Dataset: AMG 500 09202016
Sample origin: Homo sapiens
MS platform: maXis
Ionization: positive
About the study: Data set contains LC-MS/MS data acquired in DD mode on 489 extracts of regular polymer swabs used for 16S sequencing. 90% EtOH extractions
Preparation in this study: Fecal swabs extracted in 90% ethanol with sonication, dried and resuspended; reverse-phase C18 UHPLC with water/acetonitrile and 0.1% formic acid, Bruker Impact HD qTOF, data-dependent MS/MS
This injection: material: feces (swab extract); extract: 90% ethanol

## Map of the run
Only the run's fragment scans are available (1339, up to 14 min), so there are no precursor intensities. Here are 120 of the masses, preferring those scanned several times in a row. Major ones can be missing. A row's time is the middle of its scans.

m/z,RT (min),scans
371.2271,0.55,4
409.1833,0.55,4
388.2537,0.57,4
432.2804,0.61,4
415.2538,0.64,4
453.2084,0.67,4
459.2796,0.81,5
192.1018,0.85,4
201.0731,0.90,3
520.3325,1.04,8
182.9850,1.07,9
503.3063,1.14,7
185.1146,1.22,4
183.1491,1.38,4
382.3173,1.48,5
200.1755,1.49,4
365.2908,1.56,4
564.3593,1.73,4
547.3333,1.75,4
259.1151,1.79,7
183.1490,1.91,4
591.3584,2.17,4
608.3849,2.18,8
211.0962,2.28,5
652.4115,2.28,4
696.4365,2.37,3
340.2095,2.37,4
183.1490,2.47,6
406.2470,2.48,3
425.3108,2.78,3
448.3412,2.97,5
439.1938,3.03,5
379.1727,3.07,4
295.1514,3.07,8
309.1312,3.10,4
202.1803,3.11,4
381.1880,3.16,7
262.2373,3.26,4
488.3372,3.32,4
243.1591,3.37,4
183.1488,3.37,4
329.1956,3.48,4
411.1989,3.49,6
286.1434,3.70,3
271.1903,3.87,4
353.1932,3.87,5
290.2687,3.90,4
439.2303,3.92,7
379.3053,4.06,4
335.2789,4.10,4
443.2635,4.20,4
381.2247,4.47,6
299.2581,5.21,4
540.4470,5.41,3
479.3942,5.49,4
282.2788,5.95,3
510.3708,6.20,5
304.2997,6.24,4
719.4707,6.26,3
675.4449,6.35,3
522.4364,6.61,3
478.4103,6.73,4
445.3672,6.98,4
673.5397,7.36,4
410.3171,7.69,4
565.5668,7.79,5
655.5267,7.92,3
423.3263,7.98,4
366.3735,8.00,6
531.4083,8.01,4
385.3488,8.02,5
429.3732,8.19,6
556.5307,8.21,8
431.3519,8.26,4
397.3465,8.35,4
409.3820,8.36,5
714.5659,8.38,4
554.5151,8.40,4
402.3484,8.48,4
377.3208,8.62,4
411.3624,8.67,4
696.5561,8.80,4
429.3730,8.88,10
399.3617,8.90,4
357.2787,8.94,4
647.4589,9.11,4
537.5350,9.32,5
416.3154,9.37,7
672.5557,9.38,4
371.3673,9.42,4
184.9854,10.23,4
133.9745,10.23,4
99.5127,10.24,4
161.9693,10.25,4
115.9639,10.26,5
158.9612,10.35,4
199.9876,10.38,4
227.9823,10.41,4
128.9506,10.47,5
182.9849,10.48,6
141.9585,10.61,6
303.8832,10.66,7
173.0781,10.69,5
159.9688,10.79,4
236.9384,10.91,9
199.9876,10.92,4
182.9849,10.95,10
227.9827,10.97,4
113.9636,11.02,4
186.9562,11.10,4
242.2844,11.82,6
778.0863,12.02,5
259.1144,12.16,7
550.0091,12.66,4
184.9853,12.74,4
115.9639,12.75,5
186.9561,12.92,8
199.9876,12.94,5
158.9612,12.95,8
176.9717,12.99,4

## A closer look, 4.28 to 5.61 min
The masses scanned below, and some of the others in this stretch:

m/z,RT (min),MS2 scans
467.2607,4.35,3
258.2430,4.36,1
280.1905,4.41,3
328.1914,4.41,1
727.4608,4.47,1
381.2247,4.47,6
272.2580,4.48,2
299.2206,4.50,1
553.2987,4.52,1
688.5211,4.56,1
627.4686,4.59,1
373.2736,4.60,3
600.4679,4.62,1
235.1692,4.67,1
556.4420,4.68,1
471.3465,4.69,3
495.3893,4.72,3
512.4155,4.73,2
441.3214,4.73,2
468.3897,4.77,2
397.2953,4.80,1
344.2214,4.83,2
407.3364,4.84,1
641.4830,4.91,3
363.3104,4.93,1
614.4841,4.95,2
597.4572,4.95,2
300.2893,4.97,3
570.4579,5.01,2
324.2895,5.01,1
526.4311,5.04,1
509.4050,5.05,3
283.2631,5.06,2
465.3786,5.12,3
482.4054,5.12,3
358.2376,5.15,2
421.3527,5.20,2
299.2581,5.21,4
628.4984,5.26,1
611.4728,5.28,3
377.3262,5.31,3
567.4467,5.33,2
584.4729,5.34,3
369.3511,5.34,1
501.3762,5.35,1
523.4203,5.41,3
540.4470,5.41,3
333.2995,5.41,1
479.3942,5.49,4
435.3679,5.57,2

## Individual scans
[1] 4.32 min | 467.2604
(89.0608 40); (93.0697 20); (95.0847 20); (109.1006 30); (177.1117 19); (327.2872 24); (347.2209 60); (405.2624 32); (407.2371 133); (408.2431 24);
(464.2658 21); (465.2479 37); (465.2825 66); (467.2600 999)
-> Tentative composition C23H40NaO8+. A better scan would help confirm this.

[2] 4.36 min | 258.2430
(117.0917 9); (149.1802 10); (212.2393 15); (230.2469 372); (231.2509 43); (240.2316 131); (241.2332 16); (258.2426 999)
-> Composition C15H32NO2+; not identified further. A better scan would help confirm this.

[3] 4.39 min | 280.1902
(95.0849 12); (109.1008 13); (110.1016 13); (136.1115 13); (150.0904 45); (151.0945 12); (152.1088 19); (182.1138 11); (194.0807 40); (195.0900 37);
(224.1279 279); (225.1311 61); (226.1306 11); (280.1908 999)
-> Ion C16H26NO3+, likely [M+H]+ of C16H25NO3; structure open. A better scan would help confirm this.
Chance of each structure for C16H25NO3 [M+H]+: 39% Axomadol, COc1cccc(C2(O)CC(O)CCC2CN(C)C)c1; 61% none of these

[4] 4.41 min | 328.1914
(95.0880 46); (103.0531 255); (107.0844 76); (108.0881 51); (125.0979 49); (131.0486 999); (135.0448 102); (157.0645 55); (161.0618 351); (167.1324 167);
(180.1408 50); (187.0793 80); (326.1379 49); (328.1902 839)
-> Tentative composition C20H26NO3+. A better scan would help confirm this.

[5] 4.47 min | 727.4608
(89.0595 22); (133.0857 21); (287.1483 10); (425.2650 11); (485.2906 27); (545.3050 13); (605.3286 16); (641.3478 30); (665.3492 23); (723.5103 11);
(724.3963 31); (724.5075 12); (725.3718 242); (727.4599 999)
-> Tentative composition C37H68NaO12+. Another ion of the same compound would help confirm this.

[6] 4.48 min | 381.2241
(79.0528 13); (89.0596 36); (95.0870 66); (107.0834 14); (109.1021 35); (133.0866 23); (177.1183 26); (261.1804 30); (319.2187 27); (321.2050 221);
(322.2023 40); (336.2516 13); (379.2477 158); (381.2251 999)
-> Tentative composition C19H34NaO6+. A better scan would help confirm this.

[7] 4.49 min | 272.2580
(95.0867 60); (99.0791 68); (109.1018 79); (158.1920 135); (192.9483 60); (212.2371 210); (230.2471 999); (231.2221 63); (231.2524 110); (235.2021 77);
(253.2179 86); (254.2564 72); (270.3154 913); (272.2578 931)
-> Tentative composition C16H34NO2+. A better scan would help confirm this.

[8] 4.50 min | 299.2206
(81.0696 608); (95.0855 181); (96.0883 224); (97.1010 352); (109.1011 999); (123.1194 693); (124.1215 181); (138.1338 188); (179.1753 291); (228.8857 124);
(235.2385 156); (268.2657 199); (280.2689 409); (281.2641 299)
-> Tentative composition C17H31O4+. A better scan would help confirm this. Some main peaks are unassigned, so the spectrum may be mixed.

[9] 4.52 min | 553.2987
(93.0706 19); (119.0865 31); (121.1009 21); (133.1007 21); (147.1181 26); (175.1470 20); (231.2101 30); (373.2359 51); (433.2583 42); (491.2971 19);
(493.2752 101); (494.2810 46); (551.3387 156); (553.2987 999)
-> Mass differences fit C6H12O6 to 373.2359. Low-mass fragments fit 133.1007 C10H13+, 121.1009 C9H13+.

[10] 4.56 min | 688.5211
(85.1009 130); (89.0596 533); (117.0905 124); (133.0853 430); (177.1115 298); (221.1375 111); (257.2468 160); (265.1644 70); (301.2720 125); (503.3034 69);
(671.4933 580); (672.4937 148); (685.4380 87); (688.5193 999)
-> Peaks explained: 671.4933 C34H71O12+, 89.0596 C4H9O2+. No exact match. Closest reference: Polidocanol, CCCCCCCCCCCCOCCOCCOCCOCCOCCOCCOCCOCCOCCO ([M+NH4]+ 600.4681), shifted by +88.0524 (+C4H8O2). Likely C34H70O12, observed as [M+NH4]+. The link is tentative.

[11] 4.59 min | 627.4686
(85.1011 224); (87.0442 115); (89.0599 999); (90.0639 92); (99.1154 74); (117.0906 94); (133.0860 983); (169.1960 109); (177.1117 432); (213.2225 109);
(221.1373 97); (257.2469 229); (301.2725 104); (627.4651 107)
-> Assigned ions: 257.2469 C16H33O2+, 177.1117 C8H17O4+, 133.0860 C6H13O3+, 89.0599 C4H9O2+. [M+H]+ of C32H66O11; a weak lead is CCCCCCCCCCCCOCCOCCOCCOCCOCCOCCOCCOCCOCCOCCO or something close to it. Class: Organooxygen compounds.
Chance of each structure for C32H66O11 [M+H]+: 45% CCCCCCCCCCCCOCCOCCOCCOCCOCCOCCOCCOCCOCCOCCO; 55% none of these

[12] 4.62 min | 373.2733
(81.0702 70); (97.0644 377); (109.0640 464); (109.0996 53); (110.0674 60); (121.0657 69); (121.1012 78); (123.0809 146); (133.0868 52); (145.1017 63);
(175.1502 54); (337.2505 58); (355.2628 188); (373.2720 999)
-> Fragments: 355.2628 C24H35O2+, 109.0640 C7H9O+, 97.0644 C6H9O+. Composition C24H37O3+; not identified further. Class: Steroids and steroid derivatives.
Chance of each structure for C24H36O3 [M+H]+: 13% CC(=O)OCC(C)C1CCC2C3CCC4=CC(=O)CCC4(C)C3CCC12C; 6% Testosterone valerate, CCCCC(=O)OC1CCC2C3CCC4=CC(=O)CCC4(C)C3CCC12C; 5% CC(C)OCC(=O)C1CCC2C3CCC4=CC(=O)CCC4(C)C3CCC12C; 5% CCC1CC2C3CCC4=CC(=O)CCC4(C)C3CCC2(C)C1CCC(=O)O; 71% none of these

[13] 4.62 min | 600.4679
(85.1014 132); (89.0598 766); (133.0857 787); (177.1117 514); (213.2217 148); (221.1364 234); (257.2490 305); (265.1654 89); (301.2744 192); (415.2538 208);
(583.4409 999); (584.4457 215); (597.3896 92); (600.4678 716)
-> Fragments: 583.4409 C30H63O10+, 177.1117 C8H17O4+, 133.0857 C6H13O3+, 89.0598 C4H9O2+. [M+NH4]+ of C30H62O10; a weak lead is Polidocanol, CCCCCCCCCCCCOCCOCCOCCOCCOCCOCCOCCOCCOCCO or something close to it. Class: Organooxygen compounds.

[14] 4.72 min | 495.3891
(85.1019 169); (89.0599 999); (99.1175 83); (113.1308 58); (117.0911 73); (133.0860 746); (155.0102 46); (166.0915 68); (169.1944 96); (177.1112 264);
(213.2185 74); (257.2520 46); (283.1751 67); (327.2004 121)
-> Assigned ions: 133.0860 C6H13O3+, 89.0599 C4H9O2+. Ion C26H55O8+, likely [M+H]+ of C26H54O8; structure open. Class: Organooxygen compounds.
Chance of each structure for C26H54O8 [M+H]+: 49% Dodecylheptaglycol, CCCCCCCCCCCCOCCOCCOCCOCCOCCOCCOCCO; 51% none of these

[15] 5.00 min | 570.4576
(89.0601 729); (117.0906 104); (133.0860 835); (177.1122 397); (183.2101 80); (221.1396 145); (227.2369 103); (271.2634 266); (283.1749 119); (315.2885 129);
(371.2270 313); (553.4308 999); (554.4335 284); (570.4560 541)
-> Fragments: 553.4308 C29H61O9+, 371.2270 C16H35O9+, 271.2634 C17H35O2+, 177.1122 C8H17O4+, 133.0860 C6H13O3+, 89.0601 C4H9O2+. Ion C29H64NO9+, likely [M+NH4]+ of C29H60O9; structure open. Class: Organooxygen compounds.
Chance of each structure for C29H60O9 [M+NH4]+: 33% CCCCCCCCCCCCCOCCOCCOCCOCCOCCOCCOCCOCCO; 7% CC(C)CCCCCCCCCCOCCOCCOCCOCCOCCOCCOCCOCCO; 60% none of these

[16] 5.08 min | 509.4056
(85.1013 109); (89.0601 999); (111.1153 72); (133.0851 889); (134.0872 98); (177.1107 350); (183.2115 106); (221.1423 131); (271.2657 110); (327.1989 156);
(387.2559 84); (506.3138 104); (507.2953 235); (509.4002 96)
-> Ion C27H57O8+, likely [M+H]+ of C27H56O8; structure open. A better scan would help confirm this.
Chance of each structure for C27H56O8 [M+H]+: 22% CCCCCCCCCCCCCOCCOCCOCCOCCOCCOCCOCCO; 9% CC(C)CCCCCCCCCCOCCOCCOCCOCCOCCOCCOCCO; 69% none of these

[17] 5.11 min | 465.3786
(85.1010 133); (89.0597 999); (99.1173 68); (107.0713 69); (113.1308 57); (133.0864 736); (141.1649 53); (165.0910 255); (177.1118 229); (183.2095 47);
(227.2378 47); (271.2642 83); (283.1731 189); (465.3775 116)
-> Peaks explained: 183.2095 C13H27+, 165.0910 C10H13O2+, 99.1173 C7H15+, 85.1010 C6H13+. [M+H]+ of C25H52O7; a weak lead is CCCCCCCCCCCCCOCCOCCOCCOCCOCCOCCO or something close to it. Class: Organooxygen compounds.
Chance of each structure for C25H52O7 [M+H]+: 38% CCCCCCCCCCCCCOCCOCCOCCOCCOCCOCCO; 6% CC(C)CCCCCCCCCCOCCOCCOCCOCCOCCOCCO; 56% none of these

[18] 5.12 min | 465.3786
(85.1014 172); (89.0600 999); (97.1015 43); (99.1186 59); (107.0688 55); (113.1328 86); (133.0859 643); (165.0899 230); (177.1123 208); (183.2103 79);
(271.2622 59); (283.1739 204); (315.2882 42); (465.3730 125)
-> Assigned ions: 283.1739 C12H27O7+, 271.2622 C17H35O2+, 183.2103 C13H27+, 165.0899 C10H13O2+, 113.1328 C8H17+, 85.1014 C6H13+. [M+H]+ of C25H52O7; a weak lead is CCCCCCCCCCCCCOCCOCCOCCOCCOCCOCCO or something close to it. Class: Organooxygen compounds.
Chance of each structure for C25H52O7 [M+H]+: 38% CCCCCCCCCCCCCOCCOCCOCCOCCOCCOCCO; 6% CC(C)CCCCCCCCCCOCCOCCOCCOCCOCCOCCO; 56% none of these

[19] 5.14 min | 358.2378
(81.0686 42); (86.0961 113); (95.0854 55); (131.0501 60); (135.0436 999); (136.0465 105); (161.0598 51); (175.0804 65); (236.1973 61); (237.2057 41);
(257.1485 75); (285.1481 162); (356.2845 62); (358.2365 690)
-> Ion C22H32NO3+, likely [M+H]+ of C22H31NO3; structure open. A better scan would help confirm this.

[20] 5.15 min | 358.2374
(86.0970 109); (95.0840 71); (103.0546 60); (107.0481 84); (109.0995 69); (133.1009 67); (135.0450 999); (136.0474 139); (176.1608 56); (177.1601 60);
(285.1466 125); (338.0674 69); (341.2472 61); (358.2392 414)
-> Assigned ions: 133.1009 C10H13+, 107.0481 C7H7O+, 103.0546 C8H7+, 86.0970 C5H12N+. Ion C22H32NO3+, likely [M+H]+ of C22H31NO3; structure open.

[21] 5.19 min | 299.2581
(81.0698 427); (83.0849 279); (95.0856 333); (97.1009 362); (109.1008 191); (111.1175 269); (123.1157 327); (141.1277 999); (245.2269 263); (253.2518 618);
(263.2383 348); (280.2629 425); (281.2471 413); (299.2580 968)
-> Assigned ions: 281.2471 C18H33O2+, 253.2518 C17H33O+, 141.1277 C9H17O+, 97.1009 C7H13+, 95.0856 C7H11+, 81.0698 C6H9+. Ion C18H35O3+, likely [M+H]+ of C18H34O3; structure open.
Chance of each structure for C18H34O3 [M+H]+: 26% 10-Oxooctadecanoic acid, CCCCCCCCC(=O)CCCCCCCCC(=O)O; 5% FA 18:1+1O, CCCCCCCCC1OC1CCCCCCCC(=O)O; 69% none of these

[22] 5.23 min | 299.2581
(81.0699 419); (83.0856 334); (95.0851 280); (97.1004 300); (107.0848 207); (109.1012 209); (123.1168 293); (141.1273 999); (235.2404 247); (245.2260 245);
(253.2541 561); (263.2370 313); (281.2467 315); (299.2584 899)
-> Ion C18H35O3+, likely [M+H]+ of C18H34O3; structure open.
Chance of each structure for C18H34O3 [M+H]+: 26% 10-Oxooctadecanoic acid, CCCCCCCCC(=O)CCCCCCCCC(=O)O; 5% FA 18:1+1O, CCCCCCCCC1OC1CCCCCCCC(=O)O; 69% none of these

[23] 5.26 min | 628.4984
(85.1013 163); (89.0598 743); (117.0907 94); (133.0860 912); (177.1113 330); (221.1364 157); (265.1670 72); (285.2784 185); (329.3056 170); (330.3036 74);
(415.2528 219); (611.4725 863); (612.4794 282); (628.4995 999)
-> Fragment formulas: 611.4725 C32H67O10+, 133.0860 C6H13O3+. [M+NH4]+ of C32H66O10; a weak lead is CCCCCCCCCCCCCCOCCOCCOCCOCCOCCOCCOCCOCCOCCO or something close to it. Class: Organooxygen compounds.
Chance of each structure for C32H66O10 [M+NH4]+: 45% CCCCCCCCCCCCCCOCCOCCOCCOCCOCCOCCOCCOCCOCCO; 55% none of these

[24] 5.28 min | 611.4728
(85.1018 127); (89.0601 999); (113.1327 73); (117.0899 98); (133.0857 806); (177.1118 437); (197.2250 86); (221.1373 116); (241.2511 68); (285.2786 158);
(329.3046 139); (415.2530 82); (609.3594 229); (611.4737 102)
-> Elutes with scan 23, and the two masses fit one molecule, C32H66O10, as [M+NH4]+ there and [M+H]+ here. Assigned product ions: 285.2786 C18H37O2+, 177.1118 C8H17O4+, 133.0857 C6H13O3+, 89.0601 C4H9O2+. [M+H]+ of C32H66O10; a weak lead is CCCCCCCCCCCCCCOCCOCCOCCOCCOCCOCCOCCOCCOCCO or something close to it. Class: Organooxygen compounds.
Chance of each structure for C32H66O10 [M+H]+: 40% CCCCCCCCCCCCCCOCCOCCOCCOCCOCCOCCOCCOCCOCCO; 60% none of these

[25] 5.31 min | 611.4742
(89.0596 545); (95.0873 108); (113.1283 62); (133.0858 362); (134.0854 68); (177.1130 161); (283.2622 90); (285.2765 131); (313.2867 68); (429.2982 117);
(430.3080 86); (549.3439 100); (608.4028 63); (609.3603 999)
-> Elutes with scan 23, and together they fit one molecule, C32H66O10, as [M+NH4]+ there and [M+H]+ here. The ion is then C32H67O10+.

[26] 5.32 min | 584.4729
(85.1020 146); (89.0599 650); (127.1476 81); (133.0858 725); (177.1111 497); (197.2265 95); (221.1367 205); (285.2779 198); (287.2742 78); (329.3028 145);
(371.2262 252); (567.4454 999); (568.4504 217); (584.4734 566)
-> Fragment formulas: 567.4454 C30H63O9+, 133.0858 C6H13O3+. [M+NH4]+ of C30H62O9; a weak lead is CCCCCCCCCCCCCCOCCOCCOCCOCCOCCOCCOCCOCCO or something close to it. Class: Organooxygen compounds.

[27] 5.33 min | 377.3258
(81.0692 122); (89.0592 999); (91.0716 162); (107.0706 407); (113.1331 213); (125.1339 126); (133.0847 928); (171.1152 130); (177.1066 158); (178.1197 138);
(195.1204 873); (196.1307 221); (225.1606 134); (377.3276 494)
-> Ion C21H45O5+, likely [M+H]+ of C21H44O5; structure open. Class: Organooxygen compounds.
Chance of each structure for C21H44O5 [M+H]+: 38% 2-[2-[2-(2-tridecoxyethoxy)ethoxy]ethoxy]ethanol, CCCCCCCCCCCCCOCCOCCOCCOCCO; 4% 2-[2-[2-[2-(11-methyldodecoxy)ethoxy]ethoxy]ethoxy]ethanol, CC(C)CCCCCCCCCCOCCOCCOCCOCCO; 3% 2-[2-[2-(2-tridecan-7-yloxyethoxy)ethoxy]ethoxy]ethanol, CCCCCCC(CCCCCC)OCCOCCOCCOCCO; 3% 2-[2-[2-(2-tridecan-6-yloxyethoxy)ethoxy]ethoxy]ethanol, CCCCCCCC(CCCCC)OCCOCCOCCOCCO; 52% none of these

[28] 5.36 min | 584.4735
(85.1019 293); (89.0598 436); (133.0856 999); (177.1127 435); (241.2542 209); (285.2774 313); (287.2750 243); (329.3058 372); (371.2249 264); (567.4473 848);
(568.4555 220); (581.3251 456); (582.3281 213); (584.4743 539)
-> Tentative composition C30H66NO9+. A better scan would help confirm this.
Chance of each structure for C30H62O9 [M+NH4]+: 27% CCCCCCCCCCCCCCOCCOCCOCCOCCOCCOCCOCCOCCO; 5% CCCCCCCCOCCOCCOCCOCCOCCOCCOCCOCCOCCCCCC; 3% CCCCCCCOCCOCCOCCOCCOCCOCCOCCOCCOCCCCCCC; 3% CCCCCCCCOCCOCCOCCOCCOCCOCCOCCOOCCCCCCCC; 62% none of these

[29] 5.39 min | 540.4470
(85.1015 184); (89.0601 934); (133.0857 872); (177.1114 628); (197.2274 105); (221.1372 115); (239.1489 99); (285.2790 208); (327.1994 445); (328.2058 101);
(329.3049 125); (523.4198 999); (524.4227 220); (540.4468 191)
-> Peaks explained: 523.4198 C28H59O8+, 285.2790 C18H37O2+, 85.1015 C6H13+. [M+NH4]+ of C28H58O8; a weak lead is CCCCCCCCCCCCCCOCCOCCOCCOCCOCCOCCOCCO or something close to it. Class: Organooxygen compounds.

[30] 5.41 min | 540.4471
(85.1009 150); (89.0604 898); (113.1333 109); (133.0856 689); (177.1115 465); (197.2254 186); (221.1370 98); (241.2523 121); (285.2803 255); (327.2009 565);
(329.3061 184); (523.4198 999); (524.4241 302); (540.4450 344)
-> Fragments: 523.4198 C28H59O8+, 327.2009 C14H31O8+, 197.2254 C14H29+, 85.1009 C6H13+. [M+NH4]+ of C28H58O8; a weak lead is CCCCCCCCCCCCCCOCCOCCOCCOCCOCCOCCOCCO or something close to it. Class: Organooxygen compounds.

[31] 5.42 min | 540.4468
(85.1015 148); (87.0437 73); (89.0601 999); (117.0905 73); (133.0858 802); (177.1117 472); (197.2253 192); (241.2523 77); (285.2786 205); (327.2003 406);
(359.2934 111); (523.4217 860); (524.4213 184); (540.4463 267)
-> Assigned product ions: 327.2003 C14H31O8+, 285.2786 C18H37O2+, 197.2253 C14H29+. Ion C28H62NO8+, likely [M+NH4]+ of C28H58O8; structure open. Class: Organooxygen compounds.
Chance of each structure for C28H58O8 [M+NH4]+: 52% CCCCCCCCCCCCCCOCCOCCOCCOCCOCCOCCOCCO; 48% none of these

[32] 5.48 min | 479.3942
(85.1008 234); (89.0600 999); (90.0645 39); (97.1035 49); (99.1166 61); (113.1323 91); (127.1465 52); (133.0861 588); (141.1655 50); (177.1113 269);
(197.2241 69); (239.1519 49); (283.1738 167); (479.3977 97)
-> Fragments: 283.1738 C12H27O7+, 85.1008 C6H13+. [M+H]+ of C26H54O7; a weak lead is 3,6,9,12,15,18-Hexaoxadotriacontan-1-ol, CCCCCCCCCCCCCCOCCOCCOCCOCCOCCOCCO or something close to it. Class: Organooxygen compounds.

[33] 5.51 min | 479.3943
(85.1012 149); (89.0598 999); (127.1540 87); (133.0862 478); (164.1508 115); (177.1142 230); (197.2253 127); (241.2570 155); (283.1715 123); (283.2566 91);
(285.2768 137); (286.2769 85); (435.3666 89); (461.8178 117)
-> Ion C26H55O7+, likely [M+H]+ of C26H54O7; structure open.
Chance of each structure for C26H54O7 [M+H]+: 32% 3,6,9,12,15,18-Hexaoxadotriacontan-1-ol, CCCCCCCCCCCCCCOCCOCCOCCOCCOCCOCCO; 3% CCCCCCCCCCOCCOCCOCCOCCOCCOCCCCCCO; 65% none of these

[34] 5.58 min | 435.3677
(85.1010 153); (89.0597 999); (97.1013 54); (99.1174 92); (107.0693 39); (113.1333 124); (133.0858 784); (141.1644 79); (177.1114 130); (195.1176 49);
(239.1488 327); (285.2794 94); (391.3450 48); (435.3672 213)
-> Fragments: 239.1488 C10H23O6+, 99.1174 C7H15+, 85.1010 C6H13+. Ion C24H51O6+, likely [M+H]+ of C24H50O6; structure open. Class: Organooxygen compounds.
Chance of each structure for C24H50O6 [M+H]+: 47% CCCCCCCCCCCCCCOCCOCCOCCOCCOCCO; 53% none of these

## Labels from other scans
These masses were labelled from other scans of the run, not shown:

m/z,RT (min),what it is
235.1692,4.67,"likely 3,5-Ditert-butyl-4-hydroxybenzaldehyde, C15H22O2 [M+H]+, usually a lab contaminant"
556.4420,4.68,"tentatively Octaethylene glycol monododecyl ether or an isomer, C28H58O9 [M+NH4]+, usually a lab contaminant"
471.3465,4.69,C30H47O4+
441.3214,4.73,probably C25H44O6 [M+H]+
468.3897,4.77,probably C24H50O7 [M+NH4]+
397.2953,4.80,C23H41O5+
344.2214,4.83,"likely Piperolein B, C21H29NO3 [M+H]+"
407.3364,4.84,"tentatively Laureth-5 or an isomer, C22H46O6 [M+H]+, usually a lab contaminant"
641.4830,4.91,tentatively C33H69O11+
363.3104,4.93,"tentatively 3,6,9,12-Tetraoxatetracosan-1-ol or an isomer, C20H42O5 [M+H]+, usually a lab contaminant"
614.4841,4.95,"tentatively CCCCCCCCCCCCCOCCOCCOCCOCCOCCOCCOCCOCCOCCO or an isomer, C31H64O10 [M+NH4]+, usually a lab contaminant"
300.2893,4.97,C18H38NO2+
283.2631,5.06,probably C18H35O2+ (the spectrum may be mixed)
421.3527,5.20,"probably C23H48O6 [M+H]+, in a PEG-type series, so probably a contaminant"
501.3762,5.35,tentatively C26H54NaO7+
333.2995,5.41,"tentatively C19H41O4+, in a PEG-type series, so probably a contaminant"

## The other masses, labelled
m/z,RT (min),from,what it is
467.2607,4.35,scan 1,tentatively C23H40NaO8+
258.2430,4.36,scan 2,probably C15H32NO2+
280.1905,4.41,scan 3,probably C16H25NO3 [M+H]+
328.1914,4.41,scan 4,tentatively C20H26NO3+
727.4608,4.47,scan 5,tentatively C37H68NaO12+
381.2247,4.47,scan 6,tentatively C19H34NaO6+
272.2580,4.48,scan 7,tentatively C16H34NO2+
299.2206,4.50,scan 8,tentatively C17H31O4+ (the spectrum may be mixed)
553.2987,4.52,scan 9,no label
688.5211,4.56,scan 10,probably C34H70O12 [M+NH4]+
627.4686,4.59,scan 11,"tentatively CCCCCCCCCCCCOCCOCCOCCOCCOCCOCCOCCOCCOCCOCCO or an isomer, C32H66O11 [M+H]+, usually a lab contaminant"
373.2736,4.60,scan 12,C24H37O3+
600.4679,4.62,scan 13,"tentatively Polidocanol or an isomer, C30H62O10 [M+NH4]+, usually a lab contaminant"
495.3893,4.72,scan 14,probably C26H54O8 [M+H]+
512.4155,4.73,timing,probably [M+NH4]+ of the molecule that gives 495.3893 (C26H54O8)
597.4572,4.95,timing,"probably [M+H]+ of the molecule that gives 614.4841 (tentatively CCCCCCCCCCCCCOCCOCCOCCOCCOCCOCCOCCOCCOCCO or an isomer), usually a lab contaminant"
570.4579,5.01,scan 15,probably C29H60O9 [M+NH4]+
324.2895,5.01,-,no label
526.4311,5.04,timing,"probably [M+NH4]+ of the molecule that gives 509.4050 (C27H56O8), in a PEG-type series, so probably a contaminant"
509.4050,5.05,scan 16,"probably C27H56O8 [M+H]+, in a PEG-type series, so probably a contaminant"
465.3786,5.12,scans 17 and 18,"tentatively CCCCCCCCCCCCCOCCOCCOCCOCCOCCOCCO or an isomer, C25H52O7 [M+H]+, usually a lab contaminant"
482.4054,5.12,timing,"probably [M+NH4]+ of the molecule that gives 465.3786 (tentatively CCCCCCCCCCCCCOCCOCCOCCOCCOCCOCCO or an isomer), usually a lab contaminant"
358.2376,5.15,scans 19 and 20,probably C22H31NO3 [M+H]+
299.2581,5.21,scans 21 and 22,probably C18H34O3 [M+H]+
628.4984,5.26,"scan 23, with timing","probably [M+NH4]+ of the molecule that gives 611.4728 (tentatively CCCCCCCCCCCCCCOCCOCCOCCOCCOCCOCCOCCOCCOCCO or an isomer), usually a lab contaminant"
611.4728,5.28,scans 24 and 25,"tentatively CCCCCCCCCCCCCCOCCOCCOCCOCCOCCOCCOCCOCCOCCO or an isomer, C32H66O10 [M+H]+, usually a lab contaminant"
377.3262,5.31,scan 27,"probably C21H44O5 [M+H]+, in a PEG-type series, so probably a contaminant"
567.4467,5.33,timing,"probably [M+H]+ of the molecule that gives 584.4729 (tentatively CCCCCCCCCCCCCCOCCOCCOCCOCCOCCOCCOCCOCCO or an isomer), usually a lab contaminant"
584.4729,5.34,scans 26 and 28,"tentatively CCCCCCCCCCCCCCOCCOCCOCCOCCOCCOCCOCCOCCO or an isomer, C30H62O9 [M+NH4]+, usually a lab contaminant"
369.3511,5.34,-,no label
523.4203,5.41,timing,"probably [M+H]+ of the molecule that gives 540.4470 (tentatively CCCCCCCCCCCCCCOCCOCCOCCOCCOCCOCCOCCO or an isomer), usually a lab contaminant"
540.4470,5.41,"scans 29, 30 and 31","tentatively CCCCCCCCCCCCCCOCCOCCOCCOCCOCCOCCOCCO or an isomer, C28H58O8 [M+NH4]+, usually a lab contaminant"
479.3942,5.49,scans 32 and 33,"tentatively 3,6,9,12,15,18-Hexaoxadotriacontan-1-ol or an isomer, C26H54O7 [M+H]+, usually a lab contaminant"
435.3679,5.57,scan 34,"probably C24H50O6 [M+H]+, in a PEG-type series, so probably a contaminant"

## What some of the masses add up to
- At 4.72 min, 2 masses probably come from one molecule, C26H54O8: 495.3893 [M+H]+ and 512.4155 [M+NH4]+.
- At 4.95 min, 2 masses probably come from one molecule, tentatively CCCCCCCCCCCCCOCCOCCOCCOCCOCCOCCOCCOCCOCCO or an isomer (C31H64O10), usually a lab contaminant: 614.4841 [M+NH4]+ and 597.4572 [M+H]+.
- At 5.05 min, 2 masses probably come from one molecule, C27H56O8, in a PEG-type series, so probably a contaminant: 509.4050 [M+H]+ and 526.4311 [M+NH4]+.
- At 5.12 min, 2 masses probably come from one molecule, tentatively CCCCCCCCCCCCCOCCOCCOCCOCCOCCOCCO or an isomer (C25H52O7), usually a lab contaminant: 465.3786 [M+H]+ and 482.4054 [M+NH4]+.
- At 5.28 min, 2 masses probably come from one molecule, tentatively CCCCCCCCCCCCCCOCCOCCOCCOCCOCCOCCOCCOCCOCCO or an isomer (C32H66O10), usually a lab contaminant: 611.4728 [M+H]+ and 628.4984 [M+NH4]+.
- At 5.34 min, 2 masses probably come from one molecule, tentatively CCCCCCCCCCCCCCOCCOCCOCCOCCOCCOCCOCCOCCO or an isomer (C30H62O9), usually a lab contaminant: 584.4729 [M+NH4]+ and 567.4467 [M+H]+.
- At 5.41 min, 2 masses probably come from one molecule, tentatively CCCCCCCCCCCCCCOCCOCCOCCOCCOCCOCCOCCO or an isomer (C28H58O8), usually a lab contaminant: 540.4470 [M+NH4]+ and 523.4203 [M+H]+.